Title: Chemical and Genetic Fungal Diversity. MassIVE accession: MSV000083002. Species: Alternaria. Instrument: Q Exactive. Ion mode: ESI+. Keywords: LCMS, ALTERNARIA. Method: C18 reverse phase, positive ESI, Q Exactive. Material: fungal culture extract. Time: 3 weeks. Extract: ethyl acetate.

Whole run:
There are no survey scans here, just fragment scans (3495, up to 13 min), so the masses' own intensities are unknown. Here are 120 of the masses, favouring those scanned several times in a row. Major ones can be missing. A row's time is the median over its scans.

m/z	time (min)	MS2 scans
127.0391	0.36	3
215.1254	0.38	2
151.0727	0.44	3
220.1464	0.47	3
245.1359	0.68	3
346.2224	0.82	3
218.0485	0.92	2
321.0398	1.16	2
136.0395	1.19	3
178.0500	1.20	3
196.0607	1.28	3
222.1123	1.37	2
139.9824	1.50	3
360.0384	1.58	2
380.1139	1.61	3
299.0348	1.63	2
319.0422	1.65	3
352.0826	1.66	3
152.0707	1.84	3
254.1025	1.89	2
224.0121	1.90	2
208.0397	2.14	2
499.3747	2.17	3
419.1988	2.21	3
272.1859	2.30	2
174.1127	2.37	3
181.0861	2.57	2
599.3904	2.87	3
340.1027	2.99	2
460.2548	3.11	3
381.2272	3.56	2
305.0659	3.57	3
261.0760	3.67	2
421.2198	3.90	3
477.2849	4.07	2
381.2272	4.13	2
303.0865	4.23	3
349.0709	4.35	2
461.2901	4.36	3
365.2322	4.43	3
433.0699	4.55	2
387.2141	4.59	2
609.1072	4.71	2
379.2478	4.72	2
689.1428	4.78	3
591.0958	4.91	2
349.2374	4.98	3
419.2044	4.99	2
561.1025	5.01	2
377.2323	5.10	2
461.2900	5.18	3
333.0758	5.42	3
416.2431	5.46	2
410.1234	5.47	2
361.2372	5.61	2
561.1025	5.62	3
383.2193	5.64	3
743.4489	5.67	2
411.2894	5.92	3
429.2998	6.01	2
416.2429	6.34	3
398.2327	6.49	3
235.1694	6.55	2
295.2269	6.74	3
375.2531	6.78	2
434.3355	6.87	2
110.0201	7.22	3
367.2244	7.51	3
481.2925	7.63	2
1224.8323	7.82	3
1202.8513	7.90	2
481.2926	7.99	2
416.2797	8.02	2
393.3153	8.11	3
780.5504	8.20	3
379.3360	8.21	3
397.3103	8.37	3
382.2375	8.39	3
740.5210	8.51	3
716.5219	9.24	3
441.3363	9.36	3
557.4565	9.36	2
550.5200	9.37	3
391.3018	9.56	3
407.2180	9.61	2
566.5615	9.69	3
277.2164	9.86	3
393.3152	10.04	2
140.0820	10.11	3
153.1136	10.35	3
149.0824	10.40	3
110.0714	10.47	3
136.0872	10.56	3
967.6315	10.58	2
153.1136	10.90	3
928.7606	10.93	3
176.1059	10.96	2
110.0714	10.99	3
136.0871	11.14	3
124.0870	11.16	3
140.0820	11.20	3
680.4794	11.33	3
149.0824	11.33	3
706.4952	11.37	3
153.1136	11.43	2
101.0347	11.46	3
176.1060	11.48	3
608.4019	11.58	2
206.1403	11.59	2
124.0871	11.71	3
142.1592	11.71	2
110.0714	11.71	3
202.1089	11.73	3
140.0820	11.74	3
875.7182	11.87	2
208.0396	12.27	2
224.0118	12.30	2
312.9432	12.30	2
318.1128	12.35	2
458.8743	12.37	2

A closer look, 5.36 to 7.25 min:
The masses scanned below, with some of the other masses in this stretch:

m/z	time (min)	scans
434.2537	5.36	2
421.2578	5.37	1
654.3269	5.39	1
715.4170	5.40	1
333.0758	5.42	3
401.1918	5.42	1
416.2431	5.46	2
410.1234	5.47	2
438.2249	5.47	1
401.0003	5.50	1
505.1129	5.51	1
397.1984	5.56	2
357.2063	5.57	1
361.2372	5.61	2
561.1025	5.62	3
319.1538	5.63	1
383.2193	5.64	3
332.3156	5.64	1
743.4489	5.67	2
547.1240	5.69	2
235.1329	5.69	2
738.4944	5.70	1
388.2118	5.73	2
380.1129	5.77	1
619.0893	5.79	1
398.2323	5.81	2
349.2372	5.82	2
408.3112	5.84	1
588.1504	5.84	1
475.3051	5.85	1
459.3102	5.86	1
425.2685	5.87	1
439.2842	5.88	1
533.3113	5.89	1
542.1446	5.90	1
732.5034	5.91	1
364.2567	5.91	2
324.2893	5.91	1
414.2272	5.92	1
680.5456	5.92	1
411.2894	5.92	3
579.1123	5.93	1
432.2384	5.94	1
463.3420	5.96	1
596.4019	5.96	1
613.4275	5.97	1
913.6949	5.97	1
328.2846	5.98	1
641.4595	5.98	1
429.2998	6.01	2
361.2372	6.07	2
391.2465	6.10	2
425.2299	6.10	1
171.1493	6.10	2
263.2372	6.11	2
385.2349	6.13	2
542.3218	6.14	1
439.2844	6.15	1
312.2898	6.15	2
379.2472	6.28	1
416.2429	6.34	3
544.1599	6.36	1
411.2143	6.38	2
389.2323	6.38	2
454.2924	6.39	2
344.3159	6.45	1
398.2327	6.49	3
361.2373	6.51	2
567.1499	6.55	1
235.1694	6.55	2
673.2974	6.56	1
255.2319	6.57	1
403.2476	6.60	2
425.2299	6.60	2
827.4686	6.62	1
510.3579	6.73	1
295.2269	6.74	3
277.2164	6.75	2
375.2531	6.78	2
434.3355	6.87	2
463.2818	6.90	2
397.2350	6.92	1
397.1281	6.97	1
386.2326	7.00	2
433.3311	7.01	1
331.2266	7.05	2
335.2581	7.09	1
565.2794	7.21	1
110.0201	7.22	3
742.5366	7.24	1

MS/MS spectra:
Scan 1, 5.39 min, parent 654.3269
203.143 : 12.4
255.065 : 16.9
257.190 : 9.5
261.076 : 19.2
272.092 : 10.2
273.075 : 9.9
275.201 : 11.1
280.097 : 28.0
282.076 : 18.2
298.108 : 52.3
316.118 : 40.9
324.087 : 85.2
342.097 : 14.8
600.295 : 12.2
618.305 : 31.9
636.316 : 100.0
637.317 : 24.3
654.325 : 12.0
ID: Ion C36H48NO10+, likely [M+H]+ of C36H47NO10; structure open. (p = 0.95). Class: Naphthalenes.
Annotated peaks:
- 203.143 C14H19O+
- 255.065 C15H11O4+
- 257.190 C18H25O+
- 261.076 C14H13O5+
- 272.092 C15H14NO4+
- 275.201 C18H27O2+
- 280.097 C17H14NO3+
- 282.076 C16H12NO4+
- 298.108 C17H16NO4+
- 316.118 C17H18NO5+
- 324.087 C18H14NO5+
- 342.097 C18H16NO6+
- 600.295 C36H42NO7+ (loss of 3 H2O)
- 618.305 C36H44NO8+ (loss of 2 H2O)
- 636.316 C36H46NO9+ (loss of H2O)
- 654.325 precursor

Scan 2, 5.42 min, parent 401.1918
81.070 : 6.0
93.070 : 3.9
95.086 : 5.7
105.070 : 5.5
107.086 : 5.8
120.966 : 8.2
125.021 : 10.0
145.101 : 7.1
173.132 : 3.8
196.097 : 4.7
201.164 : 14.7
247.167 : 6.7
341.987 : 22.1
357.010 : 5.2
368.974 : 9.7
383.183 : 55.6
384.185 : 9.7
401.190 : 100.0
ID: Small ions: 173.132 C13H17+, 145.101 C11H13+, 107.086 C8H11+, 105.070 C8H9+, 95.086 C7H11+, 93.070 C7H9+, 81.070 C6H9+.

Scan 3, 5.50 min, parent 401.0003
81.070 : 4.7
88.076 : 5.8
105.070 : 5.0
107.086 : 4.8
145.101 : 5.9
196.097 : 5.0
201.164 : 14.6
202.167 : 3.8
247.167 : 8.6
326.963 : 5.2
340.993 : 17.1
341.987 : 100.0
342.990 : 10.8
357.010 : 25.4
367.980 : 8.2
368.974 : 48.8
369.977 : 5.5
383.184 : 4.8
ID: Mass differences fit CH4O to 368.974, CO2 to 357.010. Small ions: 145.101 C11H13+, 88.076 C4H10NO+.

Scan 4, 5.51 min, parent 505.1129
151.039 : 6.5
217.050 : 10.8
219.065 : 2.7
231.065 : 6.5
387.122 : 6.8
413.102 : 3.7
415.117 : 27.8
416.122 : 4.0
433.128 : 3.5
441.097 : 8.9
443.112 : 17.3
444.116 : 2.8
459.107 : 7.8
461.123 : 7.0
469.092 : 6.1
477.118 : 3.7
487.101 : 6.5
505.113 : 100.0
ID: Composition C27H21O10+; not identified further. (p = 0.97).
Annotated peaks:
- 151.039 C8H7O3+
- 217.050 C12H9O4+
- 219.065 C12H11O4+
- 231.065 C13H11O4+
- 387.122 C24H19O5+
- 413.102 C25H17O6+ (loss of C2H4O4)
- 415.117 C25H19O6+ (loss of C2H2O4)
- 433.128 C25H21O7+ (loss of C2O3)
- 441.097 C26H17O7+ (loss of CH2O2 + H2O)
- 443.112 C26H19O7+ (loss of CH2O3)
- 459.107 C26H19O8+ (loss of CH2O2)
- 461.123 C26H21O8+ (loss of CO2)
- 469.092 C27H17O8+ (loss of 2 H2O)
- 477.118 C26H21O9+ (loss of CO)
- 487.101 C27H19O9+ (loss of H2O)
- 505.113 precursor

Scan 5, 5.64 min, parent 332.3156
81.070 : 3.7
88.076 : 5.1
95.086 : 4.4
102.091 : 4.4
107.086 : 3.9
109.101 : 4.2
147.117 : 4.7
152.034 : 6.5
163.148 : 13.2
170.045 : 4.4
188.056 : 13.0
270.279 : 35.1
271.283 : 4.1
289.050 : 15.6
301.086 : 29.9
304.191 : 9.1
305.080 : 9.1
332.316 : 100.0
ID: Tentative composition C19H42NO3+. This scan alone may not settle the call.

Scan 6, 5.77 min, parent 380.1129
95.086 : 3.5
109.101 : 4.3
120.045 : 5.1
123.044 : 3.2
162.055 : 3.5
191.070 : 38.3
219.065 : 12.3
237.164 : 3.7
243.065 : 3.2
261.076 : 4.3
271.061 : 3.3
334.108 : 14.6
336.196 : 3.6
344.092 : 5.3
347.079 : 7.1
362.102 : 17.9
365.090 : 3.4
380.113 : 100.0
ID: Ion C21H18NO6+, likely [M+H]+ of C21H17NO6; structure open. (p = 0.89).
Annotated peaks:
- 95.086 C7H11+
- 120.045 C7H6NO+
- 123.044 C7H7O2+
- 162.055 C9H8NO2+
- 191.070 C11H11O3+
- 219.065 C12H11O4+
- 243.065 C14H11O4+
- 261.076 C14H13O5+
- 271.061 C15H11O5+
- 334.108 C20H16NO4+ (loss of CH2O2)
- 344.092 C21H14NO4+ (loss of 2 H2O)
- 347.079 C20H13NO5+•
- 362.102 C21H16NO5+ (loss of H2O)
- 380.113 precursor

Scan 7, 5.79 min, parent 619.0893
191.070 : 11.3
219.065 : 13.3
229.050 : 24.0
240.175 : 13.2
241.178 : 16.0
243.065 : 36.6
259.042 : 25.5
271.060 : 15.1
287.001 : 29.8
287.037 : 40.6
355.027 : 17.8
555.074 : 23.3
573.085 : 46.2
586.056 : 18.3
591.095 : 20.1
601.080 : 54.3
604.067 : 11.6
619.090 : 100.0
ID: Level 4: C19H22F3N4O14P | [M+H]+.
Annotated peaks:
- 240.175 C17H22N+
- 555.074 C18H19F3N4O11P+ (loss of CH2O2 + H2O)
- 573.085 C18H21F3N4O12P+ (loss of CH2O2)
- 586.056 C18H18F3N4O13P+•
- 591.095 C18H23F3N4O13P+ (loss of CO)
- 601.080 C19H21F3N4O13P+ (loss of H2O)
- 604.067 C18H20F3N4O14P+•
- 619.090 precursor

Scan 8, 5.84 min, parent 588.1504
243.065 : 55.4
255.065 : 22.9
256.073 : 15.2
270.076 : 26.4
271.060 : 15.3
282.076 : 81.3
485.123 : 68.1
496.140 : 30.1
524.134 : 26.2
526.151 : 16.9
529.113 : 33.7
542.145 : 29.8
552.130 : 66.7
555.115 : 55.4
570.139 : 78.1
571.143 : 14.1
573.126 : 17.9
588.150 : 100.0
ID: Ion C31H26NO11+, likely [M+H]+ of C31H25NO11; structure open. (p = 0.93).
Annotated peaks:
- 243.065 C14H11O4+
- 255.065 C15H11O4+
- 256.073 C15H12O4+•
- 270.076 C15H12NO4+
- 271.060 C15H11O5+
- 282.076 C16H12NO4+
- 485.123 C28H21O8+
- 496.140 C29H22NO7+ (loss of C2H4O4)
- 524.134 C30H22NO8+ (loss of CH2O2 + H2O)
- 526.151 C30H24NO8+ (loss of CH2O3)
- 529.113 C29H21O10+ (loss of C2H5NO)
- 542.145 C30H24NO9+ (loss of CH2O2)
- 552.130 C31H22NO9+ (loss of 2 H2O)
- 555.115 C30H21NO10+•
- 570.139 C31H24NO10+ (loss of H2O)
- 573.126 C30H23NO11+•
- 588.150 precursor

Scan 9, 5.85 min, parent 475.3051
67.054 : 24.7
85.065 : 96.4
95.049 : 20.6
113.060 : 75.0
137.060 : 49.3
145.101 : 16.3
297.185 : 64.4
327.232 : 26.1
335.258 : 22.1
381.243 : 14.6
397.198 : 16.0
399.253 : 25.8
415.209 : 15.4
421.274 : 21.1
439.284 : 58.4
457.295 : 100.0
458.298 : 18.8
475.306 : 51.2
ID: Composition C28H43O6+; not identified further. (p = 0.99).
Annotated peaks:
- 67.054 C5H7+
- 85.065 C5H9O+
- 95.049 C6H7O+
- 113.060 C6H9O2+
- 137.060 C8H9O2+
- 145.101 C11H13+
- 297.185 C20H25O2+
- 327.232 C22H31O2+
- 335.258 C21H35O3+
- 381.243 C25H33O3+
- 399.253 C25H35O4+ (loss of C3H8O2)
- 421.274 C28H37O3+ (loss of 3 H2O)
- 439.284 C28H39O4+ (loss of 2 H2O)
- 457.295 C28H41O5+ (loss of H2O)
- 475.306 precursor

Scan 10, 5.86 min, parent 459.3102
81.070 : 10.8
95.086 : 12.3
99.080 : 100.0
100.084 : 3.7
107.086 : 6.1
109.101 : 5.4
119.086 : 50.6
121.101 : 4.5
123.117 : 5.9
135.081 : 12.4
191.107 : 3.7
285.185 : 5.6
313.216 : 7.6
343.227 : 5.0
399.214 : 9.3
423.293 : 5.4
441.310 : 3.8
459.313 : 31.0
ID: Composition C28H43O5+; not identified further. (p = 1.00). Class: Steroids and steroid derivatives.
Annotated peaks:
- 81.070 C6H9+
- 95.086 C7H11+
- 99.080 C6H11O+
- 107.086 C8H11+
- 109.101 C8H13+
- 119.086 C9H11+
- 123.117 C9H15+
- 135.081 C9H11O+
- 285.185 C19H25O2+
- 313.216 C21H29O2+
- 343.227 C22H31O3+
- 459.313 precursor

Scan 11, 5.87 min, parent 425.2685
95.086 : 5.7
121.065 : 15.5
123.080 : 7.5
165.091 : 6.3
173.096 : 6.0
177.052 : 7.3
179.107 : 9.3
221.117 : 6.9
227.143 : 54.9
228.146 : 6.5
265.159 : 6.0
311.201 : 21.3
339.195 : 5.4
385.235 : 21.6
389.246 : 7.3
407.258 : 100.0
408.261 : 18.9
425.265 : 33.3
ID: Composition C27H37O4+; not identified further. (p = 0.93).
Annotated peaks:
- 95.086 C7H11+
- 121.065 C8H9O+
- 123.080 C8H11O+
- 165.091 C10H13O2+
- 173.096 C12H13O+
- 179.107 C11H15O2+
- 221.117 C13H17O3+
- 227.143 C16H19O+
- 265.159 C19H21O+
- 311.201 C21H27O2+
- 339.195 C22H27O3+ (loss of C5H10O)
- 389.246 C27H33O2+ (loss of 2 H2O)
- 407.258 C27H35O3+ (loss of H2O)
- 425.265 precursor

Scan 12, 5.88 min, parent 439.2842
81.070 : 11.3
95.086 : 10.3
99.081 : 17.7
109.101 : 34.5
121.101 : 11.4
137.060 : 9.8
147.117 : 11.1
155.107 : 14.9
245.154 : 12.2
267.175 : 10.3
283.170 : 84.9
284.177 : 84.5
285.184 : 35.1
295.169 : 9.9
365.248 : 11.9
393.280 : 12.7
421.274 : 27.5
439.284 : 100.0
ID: Composition C28H39O4+; not identified further. (p = 0.99).
Annotated peaks:
- 81.070 C6H9+
- 95.086 C7H11+
- 99.081 C6H11O+
- 109.101 C8H13+
- 137.060 C8H9O2+
- 147.117 C11H15+
- 155.107 C9H15O2+
- 245.154 C16H21O2+
- 267.175 C19H23O+
- 283.170 C19H23O2+
- 284.177 C19H24O2+•
- 285.184 C19H25O2+
- 295.169 C20H23O2+
- 365.248 C25H33O2+ (loss of C3H6O2)
- 393.280 C27H37O2+ (loss of CH2O2)
- 421.274 C28H37O3+ (loss of H2O)
- 439.284 precursor

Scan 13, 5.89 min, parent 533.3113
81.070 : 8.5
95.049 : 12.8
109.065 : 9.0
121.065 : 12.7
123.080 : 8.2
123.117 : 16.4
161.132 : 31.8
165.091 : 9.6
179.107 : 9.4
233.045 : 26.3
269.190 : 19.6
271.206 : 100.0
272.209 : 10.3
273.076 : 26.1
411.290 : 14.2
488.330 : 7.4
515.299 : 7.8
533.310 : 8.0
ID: Tentative composition C30H45O8+. (p = 0.89).
Annotated peaks:
- 81.070 C6H9+
- 95.049 C6H7O+
- 109.065 C7H9O+
- 121.065 C8H9O+
- 123.080 C8H11O+
- 123.117 C9H15+
- 161.132 C12H17+
- 165.091 C10H13O2+
- 179.107 C11H15O2+
- 233.045 C12H9O5+
- 269.190 C19H25O+
- 271.206 C19H27O+
- 273.076 C15H13O5+
- 411.290 C27H39O3+
- 515.299 C30H43O7+ (loss of H2O)
- 533.310 precursor

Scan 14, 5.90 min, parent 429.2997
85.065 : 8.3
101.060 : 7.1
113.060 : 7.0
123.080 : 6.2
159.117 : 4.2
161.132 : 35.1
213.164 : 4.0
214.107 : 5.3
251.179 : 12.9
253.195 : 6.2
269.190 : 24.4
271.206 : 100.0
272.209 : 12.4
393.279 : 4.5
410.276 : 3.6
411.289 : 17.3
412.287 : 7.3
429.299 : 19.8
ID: Composition C27H41O4+; not identified further. (p = 1.00).
Annotated peaks:
- 85.065 C5H9O+
- 101.060 C5H9O2+
- 113.060 C6H9O2+
- 123.080 C8H11O+
- 159.117 C12H15+
- 161.132 C12H17+
- 213.164 C16H21+
- 251.179 C19H23+
- 253.195 C19H25+
- 269.190 C19H25O+
- 271.206 C19H27O+
- 393.279 C27H37O2+ (loss of 2 H2O)
- 411.289 C27H39O3+ (loss of H2O)
- 429.299 precursor

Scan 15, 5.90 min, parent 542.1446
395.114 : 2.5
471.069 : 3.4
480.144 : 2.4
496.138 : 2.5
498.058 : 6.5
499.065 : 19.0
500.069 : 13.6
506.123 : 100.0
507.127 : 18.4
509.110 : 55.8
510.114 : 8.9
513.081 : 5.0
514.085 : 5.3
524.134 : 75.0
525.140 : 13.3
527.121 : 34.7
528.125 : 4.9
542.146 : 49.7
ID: Composition C30H24NO9+; not identified further. (p = 0.97).
Annotated peaks:
- 506.123 C30H20NO7+ (loss of 2 H2O)
- 509.110 C29H19NO8+•
- 524.134 C30H22NO8+ (loss of H2O)
- 527.121 C29H21NO9+•
- 542.146 precursor

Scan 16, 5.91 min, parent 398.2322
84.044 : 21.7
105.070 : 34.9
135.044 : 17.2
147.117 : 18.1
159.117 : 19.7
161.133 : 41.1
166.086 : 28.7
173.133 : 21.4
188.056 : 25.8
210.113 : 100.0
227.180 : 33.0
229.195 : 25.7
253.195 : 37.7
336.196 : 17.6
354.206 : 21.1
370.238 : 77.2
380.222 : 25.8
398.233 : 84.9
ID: Ion C24H32NO4+, likely [M+H]+ of C24H31NO4; structure open. (p = 0.95).
Candidates for C24H31NO4 [M+H]+, with the chance of each:
- Altercrasin E, CC=CC1C=C2C=CC3CC(C)CCC3C2(C)C(=O)C12C(=O)NC(C(C)O)C2=O 0.10
- CC=CC=CC1C=CC2CC(C)C=CC2C1(C)C(O)=C1C(=O)NC(C(C)O)C1=O (in silico) 0.10
- none of these 0.80
Annotated peaks:
- 84.044 C4H6NO+
- 105.070 C8H9+
- 135.044 C8H7O2+
- 147.117 C11H15+
- 159.117 C12H15+
- 161.133 C12H17+
- 166.086 C9H12NO2+
- 173.133 C13H17+
- 210.113 C11H16NO3+
- 227.180 C17H23+
- 229.195 C17H25+
- 253.195 C19H25+
- 336.196 C22H26NO2+ (loss of C2H6O2)
- 354.206 C22H28NO3+ (loss of C2H4O)
- 370.238 C23H32NO3+ (loss of CO)
- 380.222 C24H30NO3+ (loss of H2O)
- 398.233 precursor

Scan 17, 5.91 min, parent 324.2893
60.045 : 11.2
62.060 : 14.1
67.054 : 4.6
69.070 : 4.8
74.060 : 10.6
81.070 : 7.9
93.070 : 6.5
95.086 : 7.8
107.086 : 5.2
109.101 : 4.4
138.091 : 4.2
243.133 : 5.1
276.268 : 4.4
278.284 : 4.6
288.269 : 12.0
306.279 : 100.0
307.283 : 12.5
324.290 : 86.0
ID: Composition C20H38NO2+; not identified further. (p = 1.00).
Annotated peaks:
- 60.045 C2H6NO+
- 62.060 C2H8NO+
- 67.054 C5H7+
- 69.070 C5H9+
- 74.060 C3H8NO+
- 81.070 C6H9+
- 93.070 C7H9+
- 95.086 C7H11+
- 107.086 C8H11+
- 109.101 C8H13+
- 138.091 C8H12NO+
- 276.268 C19H34N+ (loss of CH4O2)
- 278.284 C19H36N+ (loss of CH2O2)
- 288.269 C20H34N+ (loss of 2 H2O)
- 306.279 C20H36NO+ (loss of H2O)
- 324.290 precursor

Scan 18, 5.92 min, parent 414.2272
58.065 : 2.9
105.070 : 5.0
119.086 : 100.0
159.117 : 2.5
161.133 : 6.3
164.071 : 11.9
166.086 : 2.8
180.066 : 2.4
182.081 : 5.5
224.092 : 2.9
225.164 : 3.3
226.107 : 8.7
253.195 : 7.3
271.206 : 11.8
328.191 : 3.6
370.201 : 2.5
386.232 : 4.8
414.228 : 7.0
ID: Composition C24H32NO5+; not identified further. (p = 0.98).
Annotated peaks:
- 105.070 C8H9+
- 119.086 C9H11+
- 161.133 C12H17+
- 164.071 C9H10NO2+
- 182.081 C9H12NO3+
- 226.107 C11H16NO4+
- 253.195 C19H25+
- 271.206 C19H27O+
- 386.232 C23H32NO4+ (loss of CO)
- 414.228 precursor

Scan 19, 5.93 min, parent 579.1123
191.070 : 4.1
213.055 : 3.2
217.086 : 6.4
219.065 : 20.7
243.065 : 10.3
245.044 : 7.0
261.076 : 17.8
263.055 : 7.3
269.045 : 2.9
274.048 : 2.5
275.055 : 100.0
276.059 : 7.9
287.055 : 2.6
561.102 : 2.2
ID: Formula candidates: C24H24ClN4O11+ 0.10.

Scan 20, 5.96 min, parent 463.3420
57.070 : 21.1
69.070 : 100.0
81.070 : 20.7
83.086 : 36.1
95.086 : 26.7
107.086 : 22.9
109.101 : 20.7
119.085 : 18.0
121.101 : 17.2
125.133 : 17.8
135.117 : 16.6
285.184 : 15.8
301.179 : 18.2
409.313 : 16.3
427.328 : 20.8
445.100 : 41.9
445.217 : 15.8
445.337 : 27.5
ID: Composition C28H47O5+; not identified further. (p = 1.00). Class: Steroids and steroid derivatives.
Annotated peaks:
- 57.070 C4H9+
- 69.070 C5H9+
- 81.070 C6H9+
- 83.086 C6H11+
- 95.086 C7H11+
- 107.086 C8H11+
- 109.101 C8H13+
- 119.085 C9H11+
- 125.133 C9H17+
- 135.117 C10H15+

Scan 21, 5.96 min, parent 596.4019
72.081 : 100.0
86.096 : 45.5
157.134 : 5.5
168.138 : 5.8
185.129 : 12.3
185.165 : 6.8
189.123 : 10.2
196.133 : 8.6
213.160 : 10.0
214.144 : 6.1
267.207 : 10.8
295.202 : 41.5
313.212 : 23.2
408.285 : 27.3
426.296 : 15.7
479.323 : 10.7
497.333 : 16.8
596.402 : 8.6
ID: Composition C30H54N5O7+; not identified further. (p = 1.00). Class: Peptidomimetics.
Annotated peaks:
- 72.081 C4H10N+
- 86.096 C5H12N+
- 157.134 C8H17N2O+
- 168.138 C10H18NO+
- 185.129 C9H17N2O2+
- 185.165 C10H21N2O+
- 189.123 C8H17N2O3+
- 196.133 C11H18NO2+
- 213.160 C11H21N2O2+
- 214.144 C11H20NO3+
- 267.207 C15H27N2O2+
- 295.202 C16H27N2O3+
- 313.212 C16H29N2O4+
- 408.285 C22H38N3O4+
- 426.296 C22H40N3O5+
- 479.323 C25H43N4O5+
- 497.333 C25H45N4O6+ (loss of C5H9NO)
- 596.402 precursor

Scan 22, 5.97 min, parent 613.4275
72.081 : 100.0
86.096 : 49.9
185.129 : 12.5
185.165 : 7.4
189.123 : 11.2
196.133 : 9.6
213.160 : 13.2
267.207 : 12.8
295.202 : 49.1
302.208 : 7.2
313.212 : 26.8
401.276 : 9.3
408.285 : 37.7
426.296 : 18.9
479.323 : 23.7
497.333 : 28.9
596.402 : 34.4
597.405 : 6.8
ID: Tentatively Isariin B, CCCCCCC1CC(=O)NCC(=O)NC(C(C)C)C(=O)NC(CC(C)C)C(=O)NC(C)C(=O)NC(C(C)C)C(=O)O1 or a related isomer (C30H53N5O7, [M+NH4]+). (p = 0.50). Class: Peptidomimetics.
Candidates for C30H53N5O7 [M+NH4]+, with the chance of each:
- Isariin B, CCCCCCC1CC(=O)NCC(=O)NC(C(C)C)C(=O)NC(CC(C)C)C(=O)NC(C)C(=O)NC(C(C)C)C(=O)O1 0.18
- CCCCC(C)C1CC(=O)NCC(=O)NC(C(C)C)C(=O)NC(CC(C)C)C(=O)NC(C)C(=O)NC(C(C)C)C(=O)O1 0.11
- none of these 0.71
Annotated peaks:
- 72.081 C4H10N+
- 86.096 C5H12N+
- 185.129 C9H17N2O2+
- 185.165 C10H21N2O+
- 189.123 C8H17N2O3+
- 196.133 C11H18NO2+
- 213.160 C11H21N2O2+
- 267.207 C15H27N2O2+
- 295.202 C16H27N2O3+
- 302.208 C14H28N3O4+
- 313.212 C16H29N2O4+
- 401.276 C19H37N4O5+
- 408.285 C22H38N3O4+
- 426.296 C22H40N3O5+
- 479.323 C25H43N4O5+
- 497.333 C25H45N4O6+
- 596.402 C30H54N5O7+ (loss of NH3)

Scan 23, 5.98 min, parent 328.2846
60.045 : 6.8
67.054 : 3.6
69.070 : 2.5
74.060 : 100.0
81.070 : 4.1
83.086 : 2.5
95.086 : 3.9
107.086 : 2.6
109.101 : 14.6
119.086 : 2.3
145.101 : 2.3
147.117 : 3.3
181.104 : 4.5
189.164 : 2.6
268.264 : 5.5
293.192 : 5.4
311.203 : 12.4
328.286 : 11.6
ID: Composition C19H38NO3+; not identified further. (p = 0.99).
Annotated peaks:
- 60.045 C2H6NO+
- 74.060 C3H8NO+
- 81.070 C6H9+
- 109.101 C8H13+
- 268.264 C17H34NO+ (loss of C2H4O2)
- 328.286 precursor

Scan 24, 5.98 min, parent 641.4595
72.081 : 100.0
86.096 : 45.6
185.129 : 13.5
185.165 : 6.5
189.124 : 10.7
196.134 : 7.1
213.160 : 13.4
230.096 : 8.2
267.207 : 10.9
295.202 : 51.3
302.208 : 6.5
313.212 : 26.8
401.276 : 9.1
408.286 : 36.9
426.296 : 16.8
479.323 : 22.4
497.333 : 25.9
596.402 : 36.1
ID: Ion C32H61N6O7+, likely [M+NH4]+ of C32H57N5O7; structure open. (p = 0.82). Class: Peptidomimetics.
Annotated peaks:
- 72.081 C4H10N+
- 86.096 C5H12N+
- 185.129 C9H17N2O2+
- 185.165 C10H21N2O+
- 189.124 C8H17N2O3+
- 196.134 C11H18NO2+
- 213.160 C11H21N2O2+
- 230.096 C17H12N+
- 267.207 C15H27N2O2+
- 295.202 C16H27N2O3+
- 302.208 C14H28N3O4+
- 313.212 C16H29N2O4+
- 401.276 C19H37N4O5+
- 408.286 C22H38N3O4+
- 426.296 C22H40N3O5+
- 479.323 C25H43N4O5+
- 497.333 C25H45N4O6+
- 596.402 C30H54N5O7+ (loss of C2H7N)

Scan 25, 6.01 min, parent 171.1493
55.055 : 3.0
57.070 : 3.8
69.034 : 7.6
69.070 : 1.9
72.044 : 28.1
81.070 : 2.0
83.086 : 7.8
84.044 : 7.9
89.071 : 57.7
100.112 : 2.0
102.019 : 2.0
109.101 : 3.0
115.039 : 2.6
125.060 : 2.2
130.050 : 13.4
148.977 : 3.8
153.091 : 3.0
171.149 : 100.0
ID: Ion C9H19N2O+, likely [M+H]+ of C9H18N2O; structure open. (p = 0.93).
Candidates for C9H18N2O [M+H]+, with the chance of each:
- 3-Cyclohexyl-1,1-dimethylurea, CN(C)C(=O)NC1CCCCC1 0.14
- none of these 0.86
Annotated peaks:
- 55.055 C4H7+
- 57.070 C4H9+
- 69.034 C4H5O+
- 72.044 C3H6NO+ (loss of C6H13N)
- 83.086 C6H11+ (loss of C3H8N2O)
- 84.044 C4H6NO+ (loss of C5H13N)
- 89.071 C3H9N2O+ (loss of C6H10)
- 109.101 C8H13+ (loss of CH6N2O)
- 171.149 precursor

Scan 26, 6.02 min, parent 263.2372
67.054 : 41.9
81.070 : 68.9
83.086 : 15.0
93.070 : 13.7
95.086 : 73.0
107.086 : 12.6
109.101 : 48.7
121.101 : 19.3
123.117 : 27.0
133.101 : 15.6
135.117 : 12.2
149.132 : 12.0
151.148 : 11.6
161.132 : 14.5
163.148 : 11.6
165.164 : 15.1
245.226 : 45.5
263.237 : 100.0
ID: Composition C18H31O+; not identified further. (p = 1.00). Class: Fatty Acyls.
Annotated peaks:
- 67.054 C5H7+
- 81.070 C6H9+
- 83.086 C6H11+
- 93.070 C7H9+
- 95.086 C7H11+
- 107.086 C8H11+
- 109.101 C8H13+
- 123.117 C9H15+
- 133.101 C10H13+
- 135.117 C10H15+
- 149.132 C11H17+
- 151.148 C11H19+
- 161.132 C12H17+
- 163.148 C12H19+
- 165.164 C12H21+ (loss of C6H10O)
- 245.226 C18H29+ (loss of H2O)
- 263.237 precursor

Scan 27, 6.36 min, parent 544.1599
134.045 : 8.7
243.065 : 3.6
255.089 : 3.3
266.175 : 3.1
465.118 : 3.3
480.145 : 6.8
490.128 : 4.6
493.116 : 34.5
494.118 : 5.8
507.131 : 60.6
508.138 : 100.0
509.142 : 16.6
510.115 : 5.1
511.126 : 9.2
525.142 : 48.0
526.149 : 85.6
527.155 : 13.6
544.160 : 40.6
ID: Tentative composition C30H26NO9+. (p = 0.62).
Annotated peaks:
- 134.045 C4H8NO4+
- 480.145 C29H22NO6+ (loss of CH2O2 + H2O)
- 490.128 C30H20NO6+ (loss of 3 H2O)
- 493.116 C29H19NO7+•
- 507.131 C30H21NO7+•
- 508.138 C30H22NO7+ (loss of 2 H2O)
- 525.142 C30H23NO8+•
- 526.149 C30H24NO8+ (loss of H2O)
- 544.160 precursor

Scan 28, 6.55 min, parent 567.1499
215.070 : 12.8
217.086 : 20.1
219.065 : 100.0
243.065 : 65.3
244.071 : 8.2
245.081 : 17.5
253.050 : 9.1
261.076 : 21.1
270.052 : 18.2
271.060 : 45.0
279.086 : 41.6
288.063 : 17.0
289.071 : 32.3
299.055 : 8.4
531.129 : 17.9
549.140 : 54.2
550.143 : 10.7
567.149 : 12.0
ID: Composition C29H27O12+; not identified further. (p = 0.94).
Annotated peaks:
- 215.070 C13H11O3+
- 217.086 C13H13O3+
- 219.065 C12H11O4+
- 243.065 C14H11O4+
- 245.081 C14H13O4+
- 253.050 C15H9O4+
- 261.076 C14H13O5+
- 270.052 C15H10O5+•
- 271.060 C15H11O5+
- 279.086 C14H15O6+
- 288.063 C15H12O6+•
- 289.071 C15H13O6+
- 299.055 C16H11O6+
- 531.129 C29H23O10+ (loss of 2 H2O)
- 549.140 C29H25O11+ (loss of H2O)
- 567.149 precursor

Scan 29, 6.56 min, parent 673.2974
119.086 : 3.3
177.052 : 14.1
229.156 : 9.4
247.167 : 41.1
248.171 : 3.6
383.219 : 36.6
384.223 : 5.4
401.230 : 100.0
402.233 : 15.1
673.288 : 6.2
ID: Tentative composition C34H45N2O12+. Another ion of the same compound would help confirm this.

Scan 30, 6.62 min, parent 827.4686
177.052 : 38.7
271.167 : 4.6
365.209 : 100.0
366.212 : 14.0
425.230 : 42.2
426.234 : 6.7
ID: Composition C48H68NaO10+; not identified further. (p = 0.95).
Annotated peaks:
- 177.052 C8H10NaO3+
- 271.167 C16H24NaO2+
- 365.209 C22H30NaO3+
- 425.230 C24H34NaO5+

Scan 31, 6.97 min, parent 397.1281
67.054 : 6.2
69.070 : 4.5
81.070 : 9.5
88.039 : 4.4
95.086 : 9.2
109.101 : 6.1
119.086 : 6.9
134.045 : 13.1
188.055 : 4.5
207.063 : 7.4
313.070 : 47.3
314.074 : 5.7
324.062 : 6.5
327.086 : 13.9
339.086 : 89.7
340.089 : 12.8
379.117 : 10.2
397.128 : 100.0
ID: Ion C22H21O7+, likely [M+H]+ of C22H20O7; structure open. (p = 0.96).
Annotated peaks:
- 67.054 C5H7+
- 69.070 C5H9+
- 81.070 C6H9+
- 95.086 C7H11+
- 109.101 C8H13+
- 119.086 C9H11+
- 313.070 C17H13O6+ (loss of C5H8O)
- 327.086 C18H15O6+ (loss of C4H6O)
- 339.086 C19H15O6+ (loss of C3H6O)
- 379.117 C22H19O6+ (loss of H2O)
- 397.128 precursor

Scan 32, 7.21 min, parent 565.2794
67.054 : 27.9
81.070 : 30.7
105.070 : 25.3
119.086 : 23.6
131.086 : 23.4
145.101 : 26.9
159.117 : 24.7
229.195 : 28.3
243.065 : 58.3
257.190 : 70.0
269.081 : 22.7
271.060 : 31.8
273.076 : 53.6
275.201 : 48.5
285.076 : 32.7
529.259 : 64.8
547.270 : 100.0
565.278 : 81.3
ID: Tentative composition C33H41O8+. (p = 0.81).
Annotated peaks:
- 67.054 C5H7+
- 81.070 C6H9+
- 105.070 C8H9+
- 119.086 C9H11+
- 131.086 C10H11+
- 145.101 C11H13+
- 159.117 C12H15+
- 229.195 C17H25+
- 243.065 C14H11O4+
- 257.190 C18H25O+
- 269.081 C16H13O4+
- 271.060 C15H11O5+
- 273.076 C15H13O5+
- 275.201 C18H27O2+
- 285.076 C16H13O5+
- 529.259 C33H37O6+ (loss of 2 H2O)
- 547.270 C33H39O7+ (loss of H2O)
- 565.278 precursor

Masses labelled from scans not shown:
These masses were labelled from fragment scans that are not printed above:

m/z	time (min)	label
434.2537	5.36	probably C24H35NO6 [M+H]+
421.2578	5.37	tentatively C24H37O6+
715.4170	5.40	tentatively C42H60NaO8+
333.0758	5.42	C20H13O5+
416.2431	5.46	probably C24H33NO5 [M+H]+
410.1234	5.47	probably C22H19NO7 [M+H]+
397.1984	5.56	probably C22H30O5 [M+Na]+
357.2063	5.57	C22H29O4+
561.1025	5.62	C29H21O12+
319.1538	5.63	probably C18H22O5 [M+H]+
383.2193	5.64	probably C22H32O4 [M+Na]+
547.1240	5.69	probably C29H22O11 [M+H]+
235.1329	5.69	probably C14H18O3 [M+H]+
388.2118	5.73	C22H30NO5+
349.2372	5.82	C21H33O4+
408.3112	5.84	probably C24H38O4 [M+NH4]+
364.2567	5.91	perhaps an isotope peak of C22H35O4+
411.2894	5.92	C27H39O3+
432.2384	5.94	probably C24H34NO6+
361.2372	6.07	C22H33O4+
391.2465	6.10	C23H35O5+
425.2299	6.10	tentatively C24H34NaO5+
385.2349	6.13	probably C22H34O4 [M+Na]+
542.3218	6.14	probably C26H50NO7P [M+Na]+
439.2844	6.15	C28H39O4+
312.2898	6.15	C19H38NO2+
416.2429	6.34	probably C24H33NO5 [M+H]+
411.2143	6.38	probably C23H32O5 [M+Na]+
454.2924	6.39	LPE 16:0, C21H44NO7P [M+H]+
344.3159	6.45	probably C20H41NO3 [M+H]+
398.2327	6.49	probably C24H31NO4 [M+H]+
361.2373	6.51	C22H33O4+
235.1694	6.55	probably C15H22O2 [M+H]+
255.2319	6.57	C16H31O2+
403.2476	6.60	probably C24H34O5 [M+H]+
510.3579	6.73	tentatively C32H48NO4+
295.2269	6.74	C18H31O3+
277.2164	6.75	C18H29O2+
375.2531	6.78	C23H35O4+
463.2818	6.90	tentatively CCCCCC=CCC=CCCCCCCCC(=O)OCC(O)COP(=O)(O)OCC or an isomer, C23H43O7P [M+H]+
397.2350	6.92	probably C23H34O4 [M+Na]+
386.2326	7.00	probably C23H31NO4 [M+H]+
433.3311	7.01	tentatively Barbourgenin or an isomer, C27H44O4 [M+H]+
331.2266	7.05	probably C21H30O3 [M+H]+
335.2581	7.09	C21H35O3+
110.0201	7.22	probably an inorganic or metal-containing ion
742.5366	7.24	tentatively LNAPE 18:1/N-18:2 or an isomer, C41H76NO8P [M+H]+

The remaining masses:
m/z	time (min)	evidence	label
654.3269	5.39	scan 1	probably C36H47NO10 [M+H]+
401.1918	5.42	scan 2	no label
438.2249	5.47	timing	probably [M+Na]+ of the molecule that gives 416.2431 (C24H33NO5)
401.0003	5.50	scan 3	no label
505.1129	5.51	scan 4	C27H21O10+
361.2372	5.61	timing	probably [M+H]+ of the molecule that gives 383.2193 (C22H32O4)
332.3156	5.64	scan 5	tentatively C19H42NO3+
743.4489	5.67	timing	probably [2M+Na]+ of the molecule that gives 383.2193 (C22H32O4)
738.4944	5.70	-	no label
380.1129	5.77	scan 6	probably C21H17NO6 [M+H]+
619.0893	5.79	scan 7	probably C19H22F3N4O14P [M+H]+
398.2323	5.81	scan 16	probably C24H31NO4 [M+H]+
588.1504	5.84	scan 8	probably C31H25NO11 [M+H]+
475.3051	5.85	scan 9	C28H43O6+
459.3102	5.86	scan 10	C28H43O5+
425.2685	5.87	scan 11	C27H37O4+
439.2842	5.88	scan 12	C28H39O4+
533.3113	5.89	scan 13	tentatively C30H45O8+
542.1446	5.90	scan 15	C30H24NO9+
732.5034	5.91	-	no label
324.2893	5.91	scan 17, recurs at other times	C20H38NO2+ (perhaps background, or a peak's tail)
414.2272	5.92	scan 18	C24H32NO5+
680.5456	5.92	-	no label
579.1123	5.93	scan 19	no label
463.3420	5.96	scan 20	C28H47O5+
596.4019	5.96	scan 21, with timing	probably [M+H]+ of the molecule that gives 613.4275 (tentatively Isariin B or an isomer)
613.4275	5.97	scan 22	tentatively Isariin B or an isomer, C30H53N5O7 [M+NH4]+
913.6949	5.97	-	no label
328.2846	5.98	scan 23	C19H38NO3+
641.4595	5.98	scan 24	probably C32H57N5O7 [M+NH4]+
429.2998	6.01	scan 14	C27H41O4+
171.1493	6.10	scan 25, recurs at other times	probably C9H18N2O [M+H]+ (perhaps background, or a peak's tail)
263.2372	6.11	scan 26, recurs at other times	C18H31O+ (perhaps background, or a peak's tail)
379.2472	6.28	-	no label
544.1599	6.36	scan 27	tentatively C30H26NO9+
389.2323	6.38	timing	probably [M+H]+ of the molecule that gives 411.2143 (C23H32O5)
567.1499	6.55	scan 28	C29H27O12+
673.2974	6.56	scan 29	tentatively C34H45N2O12+
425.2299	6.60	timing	probably [M+Na]+ of the molecule that gives 403.2476 (C24H34O5)
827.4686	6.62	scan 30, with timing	probably [2M+Na]+ of the molecule that gives 403.2476 (C24H34O5)
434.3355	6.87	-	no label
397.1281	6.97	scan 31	probably C22H20O7 [M+H]+
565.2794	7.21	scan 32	tentatively C33H41O8+

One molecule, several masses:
- At 5.46 min, 2 masses probably come from one molecule, C24H33NO5: 416.2431 [M+H]+ and 438.2249 [M+Na]+.
- At 5.64 min, 3 masses probably come from one molecule, C22H32O4: 383.2193 [M+Na]+, 361.2372 [M+H]+ and 743.4489 [2M+Na]+.
- At 5.97 min, 2 masses probably come from one molecule, tentatively Isariin B or an isomer (C30H53N5O7): 613.4275 [M+NH4]+ and 596.4019 [M+H]+.
- At 6.38 min, 2 masses probably come from one molecule, C23H32O5: 411.2143 [M+Na]+ and 389.2323 [M+H]+.
- At 6.60 min, 3 masses probably come from one molecule, C24H34O5: 403.2476 [M+H]+, 425.2299 [M+Na]+ and 827.4686 [2M+Na]+.